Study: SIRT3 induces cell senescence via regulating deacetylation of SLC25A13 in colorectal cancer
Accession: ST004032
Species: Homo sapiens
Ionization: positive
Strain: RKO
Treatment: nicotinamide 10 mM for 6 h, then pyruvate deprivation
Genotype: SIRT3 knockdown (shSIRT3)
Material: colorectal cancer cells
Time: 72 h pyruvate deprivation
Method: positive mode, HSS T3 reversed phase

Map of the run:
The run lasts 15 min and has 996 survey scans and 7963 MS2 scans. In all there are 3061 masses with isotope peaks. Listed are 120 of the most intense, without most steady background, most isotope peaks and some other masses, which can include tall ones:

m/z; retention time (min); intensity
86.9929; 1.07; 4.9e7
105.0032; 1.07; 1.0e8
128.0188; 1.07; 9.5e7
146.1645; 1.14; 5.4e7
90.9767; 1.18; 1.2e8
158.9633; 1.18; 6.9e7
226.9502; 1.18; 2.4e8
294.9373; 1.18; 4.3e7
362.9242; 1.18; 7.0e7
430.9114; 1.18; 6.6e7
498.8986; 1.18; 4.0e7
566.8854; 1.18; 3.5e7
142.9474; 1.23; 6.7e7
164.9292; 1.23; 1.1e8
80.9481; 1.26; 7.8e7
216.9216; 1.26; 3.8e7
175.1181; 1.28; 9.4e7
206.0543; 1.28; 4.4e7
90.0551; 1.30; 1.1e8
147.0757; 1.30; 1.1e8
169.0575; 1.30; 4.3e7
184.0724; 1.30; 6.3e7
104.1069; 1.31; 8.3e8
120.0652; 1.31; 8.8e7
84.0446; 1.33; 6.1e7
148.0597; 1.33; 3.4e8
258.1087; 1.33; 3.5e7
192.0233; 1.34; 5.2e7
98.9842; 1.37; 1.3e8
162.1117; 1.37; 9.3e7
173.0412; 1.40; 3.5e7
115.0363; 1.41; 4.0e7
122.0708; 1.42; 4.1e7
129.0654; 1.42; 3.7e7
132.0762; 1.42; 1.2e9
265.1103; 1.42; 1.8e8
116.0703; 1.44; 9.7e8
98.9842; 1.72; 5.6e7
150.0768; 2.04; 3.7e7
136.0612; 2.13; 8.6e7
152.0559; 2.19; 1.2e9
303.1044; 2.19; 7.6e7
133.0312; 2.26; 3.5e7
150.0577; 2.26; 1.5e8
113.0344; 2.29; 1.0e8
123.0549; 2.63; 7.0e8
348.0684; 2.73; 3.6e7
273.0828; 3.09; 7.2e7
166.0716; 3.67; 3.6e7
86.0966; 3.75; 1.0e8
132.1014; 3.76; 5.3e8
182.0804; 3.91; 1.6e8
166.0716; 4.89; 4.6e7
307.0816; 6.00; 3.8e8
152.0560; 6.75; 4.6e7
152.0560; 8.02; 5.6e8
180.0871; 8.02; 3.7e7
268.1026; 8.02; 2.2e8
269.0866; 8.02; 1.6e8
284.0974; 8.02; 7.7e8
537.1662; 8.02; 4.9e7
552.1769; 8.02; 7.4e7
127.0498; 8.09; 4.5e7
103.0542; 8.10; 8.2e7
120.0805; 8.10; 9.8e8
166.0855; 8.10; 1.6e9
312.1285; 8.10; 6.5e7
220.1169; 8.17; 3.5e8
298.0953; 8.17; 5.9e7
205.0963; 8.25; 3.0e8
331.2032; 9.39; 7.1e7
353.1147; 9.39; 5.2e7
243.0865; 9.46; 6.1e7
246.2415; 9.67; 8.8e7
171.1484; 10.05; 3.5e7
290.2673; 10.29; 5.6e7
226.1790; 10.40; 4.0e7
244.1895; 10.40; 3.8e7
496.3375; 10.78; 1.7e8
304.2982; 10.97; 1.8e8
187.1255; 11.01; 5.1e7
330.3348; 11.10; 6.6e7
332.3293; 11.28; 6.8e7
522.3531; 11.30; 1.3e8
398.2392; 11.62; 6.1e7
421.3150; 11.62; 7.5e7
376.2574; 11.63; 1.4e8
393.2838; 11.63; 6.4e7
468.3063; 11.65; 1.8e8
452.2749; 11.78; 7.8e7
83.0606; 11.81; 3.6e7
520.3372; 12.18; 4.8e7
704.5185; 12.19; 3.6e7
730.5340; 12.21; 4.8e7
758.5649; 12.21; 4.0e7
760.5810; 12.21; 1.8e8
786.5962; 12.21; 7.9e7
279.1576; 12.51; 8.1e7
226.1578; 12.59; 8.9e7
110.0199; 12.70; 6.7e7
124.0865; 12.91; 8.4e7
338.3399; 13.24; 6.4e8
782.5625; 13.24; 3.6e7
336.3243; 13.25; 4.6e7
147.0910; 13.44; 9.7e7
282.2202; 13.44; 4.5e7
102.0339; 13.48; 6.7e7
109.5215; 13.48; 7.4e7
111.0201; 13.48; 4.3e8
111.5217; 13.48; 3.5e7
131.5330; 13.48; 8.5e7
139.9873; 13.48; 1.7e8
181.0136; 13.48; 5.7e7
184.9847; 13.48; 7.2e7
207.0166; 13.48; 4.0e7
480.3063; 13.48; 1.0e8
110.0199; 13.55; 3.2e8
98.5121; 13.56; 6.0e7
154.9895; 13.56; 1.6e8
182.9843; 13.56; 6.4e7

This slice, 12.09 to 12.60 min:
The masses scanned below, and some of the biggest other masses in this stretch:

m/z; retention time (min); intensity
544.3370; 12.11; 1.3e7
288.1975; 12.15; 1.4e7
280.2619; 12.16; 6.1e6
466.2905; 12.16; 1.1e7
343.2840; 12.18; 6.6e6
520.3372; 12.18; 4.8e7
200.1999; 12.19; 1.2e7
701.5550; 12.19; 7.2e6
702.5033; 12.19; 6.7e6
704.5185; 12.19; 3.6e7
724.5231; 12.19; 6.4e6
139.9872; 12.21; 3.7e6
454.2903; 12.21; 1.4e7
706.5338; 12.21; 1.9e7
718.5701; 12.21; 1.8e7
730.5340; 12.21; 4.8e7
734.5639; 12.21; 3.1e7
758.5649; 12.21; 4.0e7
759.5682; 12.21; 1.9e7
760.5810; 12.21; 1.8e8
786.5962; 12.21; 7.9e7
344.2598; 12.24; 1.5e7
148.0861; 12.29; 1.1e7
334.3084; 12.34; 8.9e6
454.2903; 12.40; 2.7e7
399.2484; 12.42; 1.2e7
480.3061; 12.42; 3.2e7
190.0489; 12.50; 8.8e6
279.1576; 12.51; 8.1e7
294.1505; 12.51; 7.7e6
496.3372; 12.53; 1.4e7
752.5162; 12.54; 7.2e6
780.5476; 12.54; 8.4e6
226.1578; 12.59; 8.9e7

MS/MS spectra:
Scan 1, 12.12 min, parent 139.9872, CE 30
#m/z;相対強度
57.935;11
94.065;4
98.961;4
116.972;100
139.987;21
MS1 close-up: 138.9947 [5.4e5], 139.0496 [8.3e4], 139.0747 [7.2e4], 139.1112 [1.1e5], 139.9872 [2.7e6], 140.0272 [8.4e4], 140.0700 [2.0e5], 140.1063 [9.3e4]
Likely inorganic or metal-containing ion. Confidence 0.80.

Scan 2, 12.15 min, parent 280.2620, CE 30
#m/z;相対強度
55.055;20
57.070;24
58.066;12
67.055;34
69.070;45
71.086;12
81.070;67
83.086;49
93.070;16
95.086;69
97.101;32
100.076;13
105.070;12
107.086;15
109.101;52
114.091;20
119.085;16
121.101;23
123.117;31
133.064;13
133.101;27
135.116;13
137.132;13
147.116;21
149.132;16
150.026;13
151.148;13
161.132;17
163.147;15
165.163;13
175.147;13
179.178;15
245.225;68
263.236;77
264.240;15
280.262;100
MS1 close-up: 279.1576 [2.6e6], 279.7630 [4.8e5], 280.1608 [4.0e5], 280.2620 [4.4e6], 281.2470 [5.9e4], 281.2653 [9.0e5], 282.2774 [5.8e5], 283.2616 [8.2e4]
Composition C18H34NO+; not identified further. Confidence 1.00. Likely class: Fatty Acyls.
Annotated peaks:
- 280.262 = C18H34NO+ precursor
- 263.236 = C18H31O+ loss of NH3
- 245.225 = C18H29+ loss of H2O + NH3
- 179.178 = C13H23+ loss of C5H11NO
- 165.163 = C12H21+ loss of C6H13NO
- 163.147 = C12H19+ loss of C6H15NO
- 151.148 = C11H19+ loss of C7H15NO
- 149.132 = C11H17+ loss of C7H17NO
- 147.116 = C11H15+
- 137.132 = C10H17+ loss of C8H17NO
- 135.116 = C10H15+ loss of C8H19NO
- 133.101 = C10H13+
- 123.117 = C9H15+ loss of C9H19NO
- 121.101 = C9H13+ loss of C9H21NO
- 119.085 = C9H11+
- 114.091 = C6H12NO+ loss of C12H22
- 109.101 = C8H13+ loss of C10H21NO
- 107.086 = C8H11+ loss of C10H23NO
- 105.070 = C8H9+
- 100.076 = C5H10NO+ loss of C13H24
- 97.101 = C7H13+ loss of C11H21NO
- 95.086 = C7H11+ loss of C11H23NO
- 93.070 = C7H9+ loss of C11H25NO
- 83.086 = C6H11+ loss of C12H23NO
- 81.070 = C6H9+ loss of C12H25NO
- 71.086 = C5H11+
- 69.070 = C5H9+
- 67.055 = C5H7+
- 58.066 = C3H8N+
- 57.070 = C4H9+
- 55.055 = C4H7+

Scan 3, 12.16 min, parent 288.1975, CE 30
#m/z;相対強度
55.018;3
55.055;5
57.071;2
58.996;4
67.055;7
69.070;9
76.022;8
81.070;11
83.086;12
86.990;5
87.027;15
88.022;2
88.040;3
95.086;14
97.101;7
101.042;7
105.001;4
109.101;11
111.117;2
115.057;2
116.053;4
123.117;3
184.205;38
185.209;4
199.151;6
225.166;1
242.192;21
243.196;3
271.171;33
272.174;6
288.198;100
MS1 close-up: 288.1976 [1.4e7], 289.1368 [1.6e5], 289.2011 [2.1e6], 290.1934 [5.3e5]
Tentatively 2-undecyl-1,3-thiazolidine-4-carboxylic Acid, CCCCCCCCCCCC1NC(C(=O)O)CS1 or a related isomer (C15H29NO2S, [M+H]+). Confidence 0.58.
Annotated peaks:
- 288.198 = C15H30NO2S+ precursor
- 271.171 = C15H27O2S+ loss of NH3
- 242.192 = C14H28NS+ loss of CH2O2
- 199.151 = C12H23S+ loss of C3H7NO2
- 184.205 = C12H26N+ loss of C3H4O2S
- 123.117 = C9H15+ loss of C6H15NO2S
- 116.053 = C5H10NS+ loss of C10H20O2
- 115.057 = C6H11S+ loss of C9H19NO2
- 111.117 = C8H15+ loss of C7H15NO2S
- 109.101 = C8H13+ loss of C7H17NO2S
- 105.001 = C3H5O2S+ loss of C12H25N
- 101.042 = C5H9S+ loss of C10H21NO2
- 97.101 = C7H13+ loss of C8H17NO2S
- 95.086 = C7H11+ loss of C8H19NO2S
- 88.040 = C3H6NO2+
- 88.022 = C3H6NS+
- 87.027 = C4H7S+
- 86.990 = C3H3OS+
- 83.086 = C6H11+
- 81.070 = C6H9+
- 76.022 = C2H6NS+
- 69.070 = C5H9+
- 67.055 = C5H7+
- 58.996 = C2H3S+
- 57.071 = C4H9+
- 55.055 = C4H7+
- 55.018 = C3H3O+

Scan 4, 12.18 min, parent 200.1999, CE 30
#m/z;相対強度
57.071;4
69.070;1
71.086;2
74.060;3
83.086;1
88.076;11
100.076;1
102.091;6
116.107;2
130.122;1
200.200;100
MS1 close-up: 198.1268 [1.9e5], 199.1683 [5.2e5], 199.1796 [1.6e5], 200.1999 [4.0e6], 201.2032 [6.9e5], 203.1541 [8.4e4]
Likely Dodecanamide, CCCCCCCCCCCC(N)=O or a close isomer (C12H25NO, [M+H]+). Confidence 0.76.
Annotated peaks:
- 200.200 = C12H26NO+ precursor
- 130.122 = C7H16NO+ loss of C5H10
- 116.107 = C6H14NO+ loss of C6H12
- 102.091 = C5H12NO+ loss of C7H14
- 100.076 = C5H10NO+ loss of C7H16
- 88.076 = C4H10NO+ loss of C8H16
- 83.086 = C6H11+ loss of C6H15NO
- 74.060 = C3H8NO+ loss of C9H18
- 71.086 = C5H11+ loss of C7H15NO
- 69.070 = C5H9+ loss of C7H17NO
- 57.071 = C4H9+ loss of C8H17NO

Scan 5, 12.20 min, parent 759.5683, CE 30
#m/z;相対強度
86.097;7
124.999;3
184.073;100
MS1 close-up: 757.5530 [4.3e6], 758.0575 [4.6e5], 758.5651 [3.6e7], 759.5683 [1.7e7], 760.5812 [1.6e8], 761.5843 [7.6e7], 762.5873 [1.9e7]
A weak lead: PC 34:2, C42H80NO8P, [M+H]+. What was isolated is the M+1 isotope of that ion. Confidence 0.50.

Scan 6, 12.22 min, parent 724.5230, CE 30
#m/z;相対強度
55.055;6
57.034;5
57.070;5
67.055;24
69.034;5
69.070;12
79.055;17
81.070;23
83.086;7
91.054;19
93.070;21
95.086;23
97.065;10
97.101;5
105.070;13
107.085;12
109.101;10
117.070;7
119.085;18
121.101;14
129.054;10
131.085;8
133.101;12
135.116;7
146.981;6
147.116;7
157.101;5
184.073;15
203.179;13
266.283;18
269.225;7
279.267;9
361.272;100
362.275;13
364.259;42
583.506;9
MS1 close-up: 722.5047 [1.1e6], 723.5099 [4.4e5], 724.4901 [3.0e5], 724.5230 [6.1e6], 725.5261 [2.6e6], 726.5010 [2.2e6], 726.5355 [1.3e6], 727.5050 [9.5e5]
Composition C41H75NO7P+; not identified further. Confidence 1.00.
Annotated peaks:
- 583.506 = C39H67O3+ loss of C2H8NO4P
- 364.259 = C22H36O4+•
- 203.179 = C15H23+
- 184.073 = C5H15NO4P+
- 157.101 = C12H13+
- 147.116 = C11H15+
- 135.116 = C10H15+
- 133.101 = C10H13+
- 131.085 = C10H11+
- 129.054 = C6H9O3+
- 121.101 = C9H13+
- 119.085 = C9H11+
- 117.070 = C9H9+
- 109.101 = C8H13+
- 107.085 = C8H11+
- 105.070 = C8H9+
- 97.101 = C7H13+
- 97.065 = C6H9O+
- 95.086 = C7H11+
- 93.070 = C7H9+
- 91.054 = C7H7+
- 83.086 = C6H11+
- 81.070 = C6H9+
- 79.055 = C6H7+
- 69.070 = C5H9+
- 69.034 = C4H5O+
- 67.055 = C5H7+
- 57.070 = C4H9+
- 57.034 = C3H5O+
- 55.055 = C4H7+

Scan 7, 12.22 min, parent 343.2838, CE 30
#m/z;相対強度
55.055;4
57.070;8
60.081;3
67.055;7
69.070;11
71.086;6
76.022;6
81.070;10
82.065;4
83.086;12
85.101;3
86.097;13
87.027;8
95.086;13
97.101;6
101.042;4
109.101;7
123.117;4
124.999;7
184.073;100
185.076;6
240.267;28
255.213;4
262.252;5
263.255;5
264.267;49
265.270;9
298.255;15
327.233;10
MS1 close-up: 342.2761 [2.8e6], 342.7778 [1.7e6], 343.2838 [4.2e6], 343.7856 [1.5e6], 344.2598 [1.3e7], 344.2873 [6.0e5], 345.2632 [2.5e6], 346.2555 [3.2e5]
Likely multiply charged ion. This ion alone may not settle the call. Confidence 0.90.

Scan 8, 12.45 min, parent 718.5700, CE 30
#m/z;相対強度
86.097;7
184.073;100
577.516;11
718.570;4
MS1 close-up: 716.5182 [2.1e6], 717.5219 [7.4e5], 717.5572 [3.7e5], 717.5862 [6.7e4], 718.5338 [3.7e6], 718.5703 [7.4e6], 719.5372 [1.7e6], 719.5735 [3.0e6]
Level 3: PC O-32:1 | C40H80NO7P | [M+H]+. Only the total of carbons and double bonds is known.
Annotated peaks:
- 718.570 = C40H81NO7P+ precursor
- 184.073 = C5H15NO4P+
- 86.097 = C5H12N+

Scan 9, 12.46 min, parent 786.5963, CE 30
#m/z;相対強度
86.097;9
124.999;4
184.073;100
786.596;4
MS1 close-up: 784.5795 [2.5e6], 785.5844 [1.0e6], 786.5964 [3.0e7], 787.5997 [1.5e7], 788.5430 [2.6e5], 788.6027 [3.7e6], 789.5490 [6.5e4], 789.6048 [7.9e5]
Fragments are those of a phosphatidylcholine. Mass fits PC 36:2, C44H84NO8P, as [M+H]+.
Annotated peaks:
- 786.596 = C44H85NO8P+ precursor
- 184.073 = C5H15NO4P+
- 124.999 = C2H6O4P+
- 86.097 = C5H12N+

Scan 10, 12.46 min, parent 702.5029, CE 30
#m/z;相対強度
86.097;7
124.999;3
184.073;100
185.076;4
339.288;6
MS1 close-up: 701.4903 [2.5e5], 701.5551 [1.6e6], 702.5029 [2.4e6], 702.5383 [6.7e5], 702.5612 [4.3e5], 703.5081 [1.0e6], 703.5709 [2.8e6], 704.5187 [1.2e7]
PC 30:2, C38H72NO8P, [M+H]+; phosphatidylcholine by its class-specific fragments. Only the total of carbons and double bonds is known.
Annotated peaks:
- 339.288 = C21H39O3+
- 184.073 = C5H15NO4P+
- 86.097 = C5H12N+

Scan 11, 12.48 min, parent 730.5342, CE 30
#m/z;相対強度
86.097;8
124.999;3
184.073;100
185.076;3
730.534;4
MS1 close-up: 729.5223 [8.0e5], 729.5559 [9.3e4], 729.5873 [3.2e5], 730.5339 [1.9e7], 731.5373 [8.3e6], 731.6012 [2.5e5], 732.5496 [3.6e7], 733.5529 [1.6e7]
Fragments are those of a phosphatidylcholine. Mass fits PC 32:2, C40H76NO8P, as [M+H]+.
Annotated peaks:
- 730.534 = C40H77NO8P+ precursor
- 184.073 = C5H15NO4P+
- 86.097 = C5H12N+

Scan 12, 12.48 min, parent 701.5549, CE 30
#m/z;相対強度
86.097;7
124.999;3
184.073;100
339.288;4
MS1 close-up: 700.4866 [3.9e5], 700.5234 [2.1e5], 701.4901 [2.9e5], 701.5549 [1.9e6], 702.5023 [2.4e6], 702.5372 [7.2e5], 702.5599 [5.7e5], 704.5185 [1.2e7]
Level 3: SM 34:2;O2 | C39H77N2O6P | [M+H]+. Only the total of carbons and double bonds is known.
Annotated peaks:
- 339.288 = C21H39O3+
- 184.073 = C5H15NO4P+
- 86.097 = C5H12N+

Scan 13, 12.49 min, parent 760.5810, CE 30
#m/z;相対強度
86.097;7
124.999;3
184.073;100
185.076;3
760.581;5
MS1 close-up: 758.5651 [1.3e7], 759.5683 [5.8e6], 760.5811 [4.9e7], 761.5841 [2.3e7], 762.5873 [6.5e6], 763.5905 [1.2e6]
Fragments are those of a phosphatidylcholine. Mass fits PC 34:1, C42H82NO8P, as [M+H]+. Only the total of carbons and double bonds is known.
Annotated peaks:
- 760.581 = C42H83NO8P+ precursor
- 184.073 = C5H15NO4P+
- 86.097 = C5H12N+

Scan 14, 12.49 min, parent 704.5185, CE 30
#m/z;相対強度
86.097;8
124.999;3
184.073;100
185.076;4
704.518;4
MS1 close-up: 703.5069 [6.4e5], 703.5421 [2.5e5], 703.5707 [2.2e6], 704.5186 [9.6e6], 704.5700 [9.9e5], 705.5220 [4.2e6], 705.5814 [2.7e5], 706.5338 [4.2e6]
phosphatidylcholine; PC 30:1; C38H74NO8P; [M+H]+. Sum composition; the individual chains are not resolved.
Annotated peaks:
- 704.518 = C38H75NO8P+ precursor
- 184.073 = C5H15NO4P+
- 86.097 = C5H12N+

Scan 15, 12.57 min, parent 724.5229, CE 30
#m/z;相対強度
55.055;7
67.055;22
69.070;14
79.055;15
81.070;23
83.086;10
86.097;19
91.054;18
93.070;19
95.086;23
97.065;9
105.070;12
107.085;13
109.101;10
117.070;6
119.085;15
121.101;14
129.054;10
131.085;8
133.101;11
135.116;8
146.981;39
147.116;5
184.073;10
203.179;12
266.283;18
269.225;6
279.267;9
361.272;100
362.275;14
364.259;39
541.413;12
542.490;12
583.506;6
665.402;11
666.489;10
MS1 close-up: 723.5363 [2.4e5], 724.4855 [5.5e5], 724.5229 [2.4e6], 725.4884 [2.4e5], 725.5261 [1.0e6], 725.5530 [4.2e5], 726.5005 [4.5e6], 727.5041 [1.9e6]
Composition C41H75NO7P+; not identified further. Confidence 1.00.
Annotated peaks:
- 583.506 = C39H67O3+ loss of C2H8NO4P
- 541.413 = C34H55NO4+•
- 364.259 = C22H36O4+•
- 203.179 = C15H23+
- 184.073 = C5H15NO4P+
- 147.116 = C11H15+
- 135.116 = C10H15+
- 133.101 = C10H13+
- 131.085 = C10H11+
- 129.054 = C6H9O3+
- 121.101 = C9H13+
- 119.085 = C9H11+
- 117.070 = C9H9+
- 109.101 = C8H13+
- 107.085 = C8H11+
- 105.070 = C8H9+
- 97.065 = C6H9O+
- 95.086 = C7H11+
- 93.070 = C7H9+
- 91.054 = C7H7+
- 86.097 = C5H12N+
- 83.086 = C6H11+
- 81.070 = C6H9+
- 79.055 = C6H7+
- 69.070 = C5H9+
- 67.055 = C5H7+
- 55.055 = C4H7+

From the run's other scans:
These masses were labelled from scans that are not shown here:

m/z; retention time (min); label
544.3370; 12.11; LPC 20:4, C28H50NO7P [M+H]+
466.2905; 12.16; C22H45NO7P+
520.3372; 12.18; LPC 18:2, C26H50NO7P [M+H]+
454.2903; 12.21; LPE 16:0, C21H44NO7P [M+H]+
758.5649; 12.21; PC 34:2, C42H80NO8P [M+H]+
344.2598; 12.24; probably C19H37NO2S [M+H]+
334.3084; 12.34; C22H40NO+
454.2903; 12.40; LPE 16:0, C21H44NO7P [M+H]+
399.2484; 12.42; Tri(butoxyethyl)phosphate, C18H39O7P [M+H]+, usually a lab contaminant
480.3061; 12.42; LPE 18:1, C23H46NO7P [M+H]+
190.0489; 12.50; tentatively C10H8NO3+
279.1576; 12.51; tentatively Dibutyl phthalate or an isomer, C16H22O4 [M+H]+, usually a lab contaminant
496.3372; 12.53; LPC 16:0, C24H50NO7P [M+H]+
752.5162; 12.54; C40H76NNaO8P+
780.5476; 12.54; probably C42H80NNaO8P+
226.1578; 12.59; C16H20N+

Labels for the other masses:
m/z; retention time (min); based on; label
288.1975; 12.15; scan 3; tentatively 2-undecyl-1,3-thiazolidine-4-carboxylic Acid or an isomer, C15H29NO2S [M+H]+
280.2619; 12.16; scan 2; C18H34NO+
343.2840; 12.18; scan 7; probably a multiply charged ion
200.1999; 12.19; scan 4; likely Dodecanamide or an isomer, C12H25NO [M+H]+, usually a lab contaminant
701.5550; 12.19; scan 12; SM 34:2;O2, C39H77N2O6P [M+H]+
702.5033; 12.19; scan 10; PC 30:2, C38H72NO8P [M+H]+
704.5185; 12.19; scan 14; PC 30:1, C38H74NO8P [M+H]+
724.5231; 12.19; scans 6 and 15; C41H75NO7P+
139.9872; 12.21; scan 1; probably an inorganic or metal-containing ion
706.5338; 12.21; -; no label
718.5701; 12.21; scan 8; PC O-32:1, C40H80NO7P [M+H]+
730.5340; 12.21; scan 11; PC 32:2, C40H76NO8P [M+H]+
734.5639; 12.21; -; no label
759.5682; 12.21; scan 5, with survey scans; probably an isotope peak of 758.5649
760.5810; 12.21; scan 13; PC 34:1, C42H82NO8P [M+H]+
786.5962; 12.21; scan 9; PC 36:2, C44H84NO8P [M+H]+
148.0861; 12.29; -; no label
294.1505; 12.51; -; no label